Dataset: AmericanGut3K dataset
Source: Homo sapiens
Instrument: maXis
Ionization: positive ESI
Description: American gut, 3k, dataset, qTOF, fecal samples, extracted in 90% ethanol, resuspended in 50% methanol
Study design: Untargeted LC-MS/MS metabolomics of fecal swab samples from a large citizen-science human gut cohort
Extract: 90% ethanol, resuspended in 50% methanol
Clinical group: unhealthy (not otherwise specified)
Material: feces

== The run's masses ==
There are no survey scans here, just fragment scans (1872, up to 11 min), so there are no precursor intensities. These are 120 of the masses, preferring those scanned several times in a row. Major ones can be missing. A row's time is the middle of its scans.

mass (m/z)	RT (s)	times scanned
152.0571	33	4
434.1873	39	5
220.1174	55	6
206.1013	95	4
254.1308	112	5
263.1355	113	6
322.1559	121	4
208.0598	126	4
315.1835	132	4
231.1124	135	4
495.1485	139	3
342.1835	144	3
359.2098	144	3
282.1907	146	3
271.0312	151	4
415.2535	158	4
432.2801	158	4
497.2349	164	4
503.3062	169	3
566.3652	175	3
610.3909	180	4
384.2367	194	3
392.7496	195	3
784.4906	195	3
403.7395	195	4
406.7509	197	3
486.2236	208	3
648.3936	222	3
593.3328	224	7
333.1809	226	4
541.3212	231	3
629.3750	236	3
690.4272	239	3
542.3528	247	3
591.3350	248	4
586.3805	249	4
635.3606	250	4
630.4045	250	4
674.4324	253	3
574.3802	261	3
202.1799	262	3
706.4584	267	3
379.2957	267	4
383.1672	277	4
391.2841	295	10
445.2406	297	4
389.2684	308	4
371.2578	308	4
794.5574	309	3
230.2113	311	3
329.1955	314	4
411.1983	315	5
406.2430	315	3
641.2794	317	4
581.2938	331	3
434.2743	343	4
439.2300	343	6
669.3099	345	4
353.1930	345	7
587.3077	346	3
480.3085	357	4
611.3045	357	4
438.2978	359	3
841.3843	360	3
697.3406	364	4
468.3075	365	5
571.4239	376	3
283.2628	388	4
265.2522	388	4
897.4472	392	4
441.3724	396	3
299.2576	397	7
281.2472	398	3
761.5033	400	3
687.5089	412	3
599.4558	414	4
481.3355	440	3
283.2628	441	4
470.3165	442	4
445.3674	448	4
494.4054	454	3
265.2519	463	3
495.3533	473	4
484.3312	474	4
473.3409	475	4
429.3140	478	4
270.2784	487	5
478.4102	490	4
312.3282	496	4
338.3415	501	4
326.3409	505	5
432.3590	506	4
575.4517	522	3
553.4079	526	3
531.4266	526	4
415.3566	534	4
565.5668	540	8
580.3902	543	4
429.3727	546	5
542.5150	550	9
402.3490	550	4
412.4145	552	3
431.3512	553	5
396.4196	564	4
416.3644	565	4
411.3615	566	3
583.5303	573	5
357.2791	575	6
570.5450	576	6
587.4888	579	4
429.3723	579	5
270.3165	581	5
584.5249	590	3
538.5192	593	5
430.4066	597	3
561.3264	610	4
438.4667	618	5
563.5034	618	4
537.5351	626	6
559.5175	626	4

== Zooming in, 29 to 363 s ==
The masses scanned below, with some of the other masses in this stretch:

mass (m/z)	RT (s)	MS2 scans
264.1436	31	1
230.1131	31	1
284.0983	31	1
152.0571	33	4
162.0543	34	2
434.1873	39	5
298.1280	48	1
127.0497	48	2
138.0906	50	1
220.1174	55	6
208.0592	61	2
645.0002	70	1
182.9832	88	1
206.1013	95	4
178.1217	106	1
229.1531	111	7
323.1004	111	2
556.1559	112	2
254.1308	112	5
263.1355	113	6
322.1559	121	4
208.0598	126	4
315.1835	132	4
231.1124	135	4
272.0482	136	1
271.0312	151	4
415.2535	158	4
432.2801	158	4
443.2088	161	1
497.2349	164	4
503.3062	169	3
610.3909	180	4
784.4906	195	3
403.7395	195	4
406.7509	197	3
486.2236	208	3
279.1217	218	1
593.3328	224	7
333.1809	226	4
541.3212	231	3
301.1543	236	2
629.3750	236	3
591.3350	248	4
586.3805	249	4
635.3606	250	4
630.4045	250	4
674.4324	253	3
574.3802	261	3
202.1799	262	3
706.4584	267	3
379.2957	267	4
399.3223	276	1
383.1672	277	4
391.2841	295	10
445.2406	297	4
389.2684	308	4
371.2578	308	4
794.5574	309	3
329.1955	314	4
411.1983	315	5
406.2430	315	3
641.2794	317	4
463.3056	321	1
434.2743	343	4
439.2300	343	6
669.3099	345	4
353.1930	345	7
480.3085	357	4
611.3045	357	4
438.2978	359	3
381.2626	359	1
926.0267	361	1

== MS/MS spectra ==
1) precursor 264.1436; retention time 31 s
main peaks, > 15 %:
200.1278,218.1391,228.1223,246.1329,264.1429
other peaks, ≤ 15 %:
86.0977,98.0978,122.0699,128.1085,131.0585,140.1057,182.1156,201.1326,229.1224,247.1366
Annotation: Likely formula C11H21NO6 ([M+H]+, ion C11H22NO6+). Class: Carboxylic acids and derivatives. A better scan would help confirm this.
Candidates for C11H21NO6 [M+H]+, with the chance of each:
  CC(C)CC(NCC(=O)C(O)C(O)CO)C(=O)O 0.17
  CC(C)CC(NCC1(O)OCC(O)C1O)C(=O)O (in silico) 0.05
  none of these 0.78
Fragment ions:
  m/z 264.1429 C11H22NO6+ precursor
  m/z 246.1329 C11H20NO5+ loss of H2O
  m/z 228.1223 C11H18NO4+ loss of 2 H2O
  m/z 218.1391 C10H20NO4+ loss of CH2O2
  m/z 200.1278 C10H18NO3+ loss of CH2O2 + H2O

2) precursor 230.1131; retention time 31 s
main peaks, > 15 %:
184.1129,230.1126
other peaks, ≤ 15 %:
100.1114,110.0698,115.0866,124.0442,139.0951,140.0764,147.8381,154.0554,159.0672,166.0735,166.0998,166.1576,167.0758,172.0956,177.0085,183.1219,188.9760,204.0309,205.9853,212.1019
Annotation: Precursor loses H2O to 212.1019. Fragments with one fitting formula: 115.0866 C5H11N2O+, 100.1114 C6H14N+. No formula scored well. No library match.

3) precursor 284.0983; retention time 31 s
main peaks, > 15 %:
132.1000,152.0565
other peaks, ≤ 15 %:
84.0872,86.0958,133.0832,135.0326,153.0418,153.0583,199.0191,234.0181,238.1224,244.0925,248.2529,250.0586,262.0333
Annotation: Likely formula C10H13N5O5 ([M+H]+, ion C10H14N5O5+). Class: Purine nucleosides.
Fragment ions:
  m/z 244.0925 C9H14N3O5+ loss of CN2
  m/z 152.0565 C5H6N5O+

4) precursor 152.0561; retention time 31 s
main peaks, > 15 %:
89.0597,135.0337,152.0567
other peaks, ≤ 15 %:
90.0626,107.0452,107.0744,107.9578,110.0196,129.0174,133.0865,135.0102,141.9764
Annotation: The ion is C5H6N5O+. A better scan would help confirm this.

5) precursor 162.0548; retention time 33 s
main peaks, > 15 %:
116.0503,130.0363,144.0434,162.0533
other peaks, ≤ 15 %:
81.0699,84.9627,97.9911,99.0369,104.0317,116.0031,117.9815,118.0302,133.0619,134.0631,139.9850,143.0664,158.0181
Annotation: Likely formula C9H7NO2 ([M+H]+, ion C9H8NO2+).

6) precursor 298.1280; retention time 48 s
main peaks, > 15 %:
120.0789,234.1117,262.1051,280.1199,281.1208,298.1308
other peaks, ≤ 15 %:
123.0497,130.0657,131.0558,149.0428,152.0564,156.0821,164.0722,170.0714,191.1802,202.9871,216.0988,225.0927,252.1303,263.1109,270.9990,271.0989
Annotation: Ion formula probably C14H20NO6+.

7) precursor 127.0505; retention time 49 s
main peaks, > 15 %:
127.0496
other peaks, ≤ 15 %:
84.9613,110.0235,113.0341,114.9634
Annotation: Ion formula probably C5H7N2O2+. A better scan would help confirm this.

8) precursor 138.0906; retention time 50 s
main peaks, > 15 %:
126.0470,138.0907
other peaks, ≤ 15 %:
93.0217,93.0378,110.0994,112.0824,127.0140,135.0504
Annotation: Ion formula probably C8H12NO+. A better scan would help confirm this.

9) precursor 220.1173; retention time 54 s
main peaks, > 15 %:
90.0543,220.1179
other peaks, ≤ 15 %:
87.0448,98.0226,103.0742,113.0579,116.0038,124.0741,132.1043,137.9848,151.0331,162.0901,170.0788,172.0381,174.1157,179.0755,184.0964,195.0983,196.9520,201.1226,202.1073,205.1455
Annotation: Likely formula C9H17NO5 ([M+H]+, ion C9H18NO5+).

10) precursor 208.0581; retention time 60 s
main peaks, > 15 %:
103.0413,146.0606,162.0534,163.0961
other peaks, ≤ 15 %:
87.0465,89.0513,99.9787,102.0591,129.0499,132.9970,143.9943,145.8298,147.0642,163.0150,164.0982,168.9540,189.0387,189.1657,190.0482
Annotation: Precursor loses CH2O2 to 162.0534. No formula scored well. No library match.

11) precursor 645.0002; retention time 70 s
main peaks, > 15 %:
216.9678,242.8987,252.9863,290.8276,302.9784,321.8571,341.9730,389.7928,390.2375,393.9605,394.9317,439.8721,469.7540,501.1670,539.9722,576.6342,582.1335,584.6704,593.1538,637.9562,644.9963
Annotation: Likely inorganic or metal-containing ion.

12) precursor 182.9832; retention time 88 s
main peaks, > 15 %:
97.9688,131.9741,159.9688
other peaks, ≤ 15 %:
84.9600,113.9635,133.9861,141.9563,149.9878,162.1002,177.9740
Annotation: Likely inorganic or metal-containing ion.

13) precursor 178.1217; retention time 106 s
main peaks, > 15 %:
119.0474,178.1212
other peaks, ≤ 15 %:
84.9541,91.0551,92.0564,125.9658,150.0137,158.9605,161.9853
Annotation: The ion is C11H16NO+. A better scan would help confirm this.

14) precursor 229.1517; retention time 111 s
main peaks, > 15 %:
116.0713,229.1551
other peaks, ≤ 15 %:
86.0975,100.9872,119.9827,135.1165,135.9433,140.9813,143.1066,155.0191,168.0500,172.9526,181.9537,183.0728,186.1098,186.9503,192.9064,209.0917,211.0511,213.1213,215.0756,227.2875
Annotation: No formula scored well. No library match.

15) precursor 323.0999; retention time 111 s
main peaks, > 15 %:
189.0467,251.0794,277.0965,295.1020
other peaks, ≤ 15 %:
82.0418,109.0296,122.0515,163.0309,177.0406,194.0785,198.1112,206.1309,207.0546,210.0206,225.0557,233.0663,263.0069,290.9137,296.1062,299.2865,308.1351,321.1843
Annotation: Ion formula probably C11H20N2O7P+. A better scan would help confirm this.

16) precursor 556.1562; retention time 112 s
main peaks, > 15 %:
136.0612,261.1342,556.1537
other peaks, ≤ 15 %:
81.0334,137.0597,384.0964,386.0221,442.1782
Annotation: Ion formula probably C20H27N7O10P+. A better scan would help confirm this.
Candidates for C20H26N7O10P [M+H]+, with the chance of each:
  Cc1cn(C2CC(OP(=O)(O)OCC3OC(n4cnc5c(N)ncnc54)CC3O)C(CO)O2)c(=O)[nH]c1=O 0.24
  Cc1cn(C2CC(O)C(COP(=O)(O)OC3CC(n4cnc5c(N)ncnc54)OC3CO)O2)c(=O)[nH]c1=O 0.08
  Cc1cn(C2CC(O)C(COP(=O)(O)OCC3OC(n4cnc5c(N)ncnc54)CC3O)O2)c(=O)[nH]c1=O 0.03
  Cc1cn(C2CC(O)C(COP(=O)(O)OC3CC(n4cnc5cnc(N)nc54)OC3CO)O2)c(=O)[nH]c1=O 0.03
  none of these 0.62
Fragment ions:
  m/z 556.1537 C20H27N7O10P+ precursor
  m/z 261.1342 C13H17N4O2+
  m/z 81.0334 C5H5O+

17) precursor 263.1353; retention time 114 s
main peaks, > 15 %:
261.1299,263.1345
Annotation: Ion formula probably C12H20N2NaO3+. Another ion of the same compound would help confirm this.

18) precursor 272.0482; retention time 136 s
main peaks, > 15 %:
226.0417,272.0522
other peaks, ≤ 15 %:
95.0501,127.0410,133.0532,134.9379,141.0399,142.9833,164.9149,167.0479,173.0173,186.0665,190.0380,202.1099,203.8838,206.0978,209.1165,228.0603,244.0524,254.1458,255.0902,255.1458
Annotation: Precursor loses CO to 244.0524, CH2O2 to 226.0417. No formula scored well. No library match.

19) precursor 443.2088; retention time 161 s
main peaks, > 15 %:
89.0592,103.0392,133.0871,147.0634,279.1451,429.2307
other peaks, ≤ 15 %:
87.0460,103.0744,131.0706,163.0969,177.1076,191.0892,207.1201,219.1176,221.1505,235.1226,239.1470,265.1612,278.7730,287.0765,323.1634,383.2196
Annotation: Fragments with one fitting formula: 131.0706 C6H11O3+, 103.0392 C4H7O3+, 89.0592 C4H9O2+. Possible markers: 89.0592 (polyethylene glycol unit). No formula scored well. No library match.

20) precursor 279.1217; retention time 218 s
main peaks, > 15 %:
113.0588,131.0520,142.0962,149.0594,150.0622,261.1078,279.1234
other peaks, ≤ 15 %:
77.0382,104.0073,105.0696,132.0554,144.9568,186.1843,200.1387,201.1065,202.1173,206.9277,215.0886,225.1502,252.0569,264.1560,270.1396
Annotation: The ion is C15H19O5+. A better scan would help confirm this.

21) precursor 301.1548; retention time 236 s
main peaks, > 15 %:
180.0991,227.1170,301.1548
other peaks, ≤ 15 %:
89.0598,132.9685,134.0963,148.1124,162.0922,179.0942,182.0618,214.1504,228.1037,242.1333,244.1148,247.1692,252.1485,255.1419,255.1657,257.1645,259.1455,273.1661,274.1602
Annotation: Ion formula probably C17H21N2O3+. A better scan would help confirm this.

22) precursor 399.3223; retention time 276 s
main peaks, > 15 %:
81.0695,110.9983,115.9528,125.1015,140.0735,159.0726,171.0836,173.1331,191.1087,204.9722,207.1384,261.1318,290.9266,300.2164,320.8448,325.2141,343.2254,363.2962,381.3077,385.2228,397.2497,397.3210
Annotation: Fragments with one fitting formula: 81.0695 C6H9+. No formula scored well. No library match.

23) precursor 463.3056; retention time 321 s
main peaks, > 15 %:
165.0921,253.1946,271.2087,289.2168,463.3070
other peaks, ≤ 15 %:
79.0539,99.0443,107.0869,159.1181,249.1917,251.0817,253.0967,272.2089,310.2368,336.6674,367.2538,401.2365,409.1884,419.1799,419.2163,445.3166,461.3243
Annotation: Ion formula probably C27H43O6+.

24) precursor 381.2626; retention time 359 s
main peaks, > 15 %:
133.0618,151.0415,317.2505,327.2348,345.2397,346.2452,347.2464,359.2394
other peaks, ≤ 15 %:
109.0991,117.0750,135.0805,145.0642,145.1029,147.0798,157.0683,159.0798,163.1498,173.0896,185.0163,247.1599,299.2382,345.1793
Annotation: Likely formula C22H36O5 ([M+H]+, ion C22H37O5+).

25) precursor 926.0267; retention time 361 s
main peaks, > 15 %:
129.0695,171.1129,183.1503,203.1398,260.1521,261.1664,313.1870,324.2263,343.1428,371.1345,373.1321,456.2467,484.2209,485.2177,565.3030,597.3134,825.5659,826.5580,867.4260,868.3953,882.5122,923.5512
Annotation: Fragments with one fitting formula: 171.1129 C8H15N2O2+, 129.0695 C10H9+. No formula scored well. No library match.

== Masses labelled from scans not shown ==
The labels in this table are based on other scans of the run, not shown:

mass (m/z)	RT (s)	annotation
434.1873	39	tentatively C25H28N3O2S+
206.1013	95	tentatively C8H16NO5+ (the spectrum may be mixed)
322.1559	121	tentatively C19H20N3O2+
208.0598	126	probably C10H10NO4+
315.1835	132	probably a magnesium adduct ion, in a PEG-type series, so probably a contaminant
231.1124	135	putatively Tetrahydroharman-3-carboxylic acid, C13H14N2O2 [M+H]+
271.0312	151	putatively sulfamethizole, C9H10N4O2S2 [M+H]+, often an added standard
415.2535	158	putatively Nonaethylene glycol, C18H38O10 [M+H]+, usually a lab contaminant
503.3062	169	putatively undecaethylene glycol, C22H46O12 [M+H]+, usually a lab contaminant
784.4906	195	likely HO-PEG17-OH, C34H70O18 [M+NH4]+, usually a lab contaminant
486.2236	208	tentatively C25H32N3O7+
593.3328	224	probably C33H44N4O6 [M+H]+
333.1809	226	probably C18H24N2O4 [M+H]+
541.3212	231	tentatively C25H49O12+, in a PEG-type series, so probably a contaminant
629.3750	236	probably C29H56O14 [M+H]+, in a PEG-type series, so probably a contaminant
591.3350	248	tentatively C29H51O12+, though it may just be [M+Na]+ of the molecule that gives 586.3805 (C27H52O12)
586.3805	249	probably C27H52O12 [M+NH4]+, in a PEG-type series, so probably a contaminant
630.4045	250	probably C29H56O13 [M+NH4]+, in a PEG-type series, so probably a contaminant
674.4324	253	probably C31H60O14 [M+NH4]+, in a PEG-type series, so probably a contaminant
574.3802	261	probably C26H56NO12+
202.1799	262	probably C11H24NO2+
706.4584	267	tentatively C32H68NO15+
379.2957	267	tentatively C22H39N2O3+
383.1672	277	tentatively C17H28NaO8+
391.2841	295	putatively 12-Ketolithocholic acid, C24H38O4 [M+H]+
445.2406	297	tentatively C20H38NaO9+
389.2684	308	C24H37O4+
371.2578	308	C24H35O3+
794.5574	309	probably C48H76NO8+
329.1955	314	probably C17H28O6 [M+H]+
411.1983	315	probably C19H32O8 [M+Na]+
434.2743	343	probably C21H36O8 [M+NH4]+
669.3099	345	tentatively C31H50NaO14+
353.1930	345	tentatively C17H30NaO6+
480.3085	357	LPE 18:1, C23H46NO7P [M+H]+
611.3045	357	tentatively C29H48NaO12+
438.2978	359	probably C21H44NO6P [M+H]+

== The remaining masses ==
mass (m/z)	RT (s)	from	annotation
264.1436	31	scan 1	probably C11H21NO6 [M+H]+
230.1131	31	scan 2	unknown
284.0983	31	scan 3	probably C10H13N5O5 [M+H]+
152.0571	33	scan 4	probably C5H6N5O+
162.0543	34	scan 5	probably C9H7NO2 [M+H]+
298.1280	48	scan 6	tentatively C14H20NO6+
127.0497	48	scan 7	tentatively C5H7N2O2+
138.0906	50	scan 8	tentatively C8H12NO+
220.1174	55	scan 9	probably C9H17NO5 [M+H]+
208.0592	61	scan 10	unknown
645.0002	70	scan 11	probably an inorganic or metal-containing ion
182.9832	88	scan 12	probably an inorganic or metal-containing ion
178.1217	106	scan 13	probably C11H16NO+
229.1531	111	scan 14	unknown
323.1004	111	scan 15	tentatively C11H20N2O7P+
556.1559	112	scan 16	tentatively C20H27N7O10P+
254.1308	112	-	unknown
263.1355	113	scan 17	tentatively C12H20N2NaO3+
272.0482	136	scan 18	unknown
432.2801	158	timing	probably [M+NH4]+ of the molecule that gives 415.2535 (putatively Nonaethylene glycol), usually a lab contaminant
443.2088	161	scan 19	unknown
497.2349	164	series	probably a PEG-type polymer or detergent, one of a series 44.026 Da apart in neutral mass
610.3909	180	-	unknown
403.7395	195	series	probably a PEG-type polymer or detergent, one of a series 44.026 Da apart in neutral mass
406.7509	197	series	probably a PEG-type polymer or detergent, one of a series 44.026 Da apart in neutral mass
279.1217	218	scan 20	probably C15H19O5+
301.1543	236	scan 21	tentatively C17H21N2O3+
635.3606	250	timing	probably [M+Na]+ of the molecule that gives 630.4045 (C29H56O13), in a PEG-type series, so probably a contaminant
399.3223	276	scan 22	unknown
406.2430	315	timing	probably [M+NH4]+ of the molecule that gives 411.1983 (C19H32O8)
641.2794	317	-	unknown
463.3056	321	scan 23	tentatively C27H43O6+
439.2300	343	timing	probably [M+Na]+ of the molecule that gives 434.2743 (C21H36O8)
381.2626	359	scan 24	probably C22H36O5 [M+H]+
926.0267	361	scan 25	unknown

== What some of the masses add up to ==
- At 158 s, 2 masses probably come from one molecule, putatively Nonaethylene glycol (C18H38O10), usually a lab contaminant: 415.2535 [M+H]+ and 432.2801 [M+NH4]+.
- At 250 s, 2 masses probably come from one molecule, C29H56O13, in a PEG-type series, so probably a contaminant: 630.4045 [M+NH4]+ and 635.3606 [M+Na]+.
- At 315 s, 2 masses probably come from one molecule, C19H32O8: 411.1983 [M+Na]+ and 406.2430 [M+NH4]+.
- At 343 s, 2 masses probably come from one molecule, C21H36O8: 434.2743 [M+NH4]+ and 439.2300 [M+Na]+.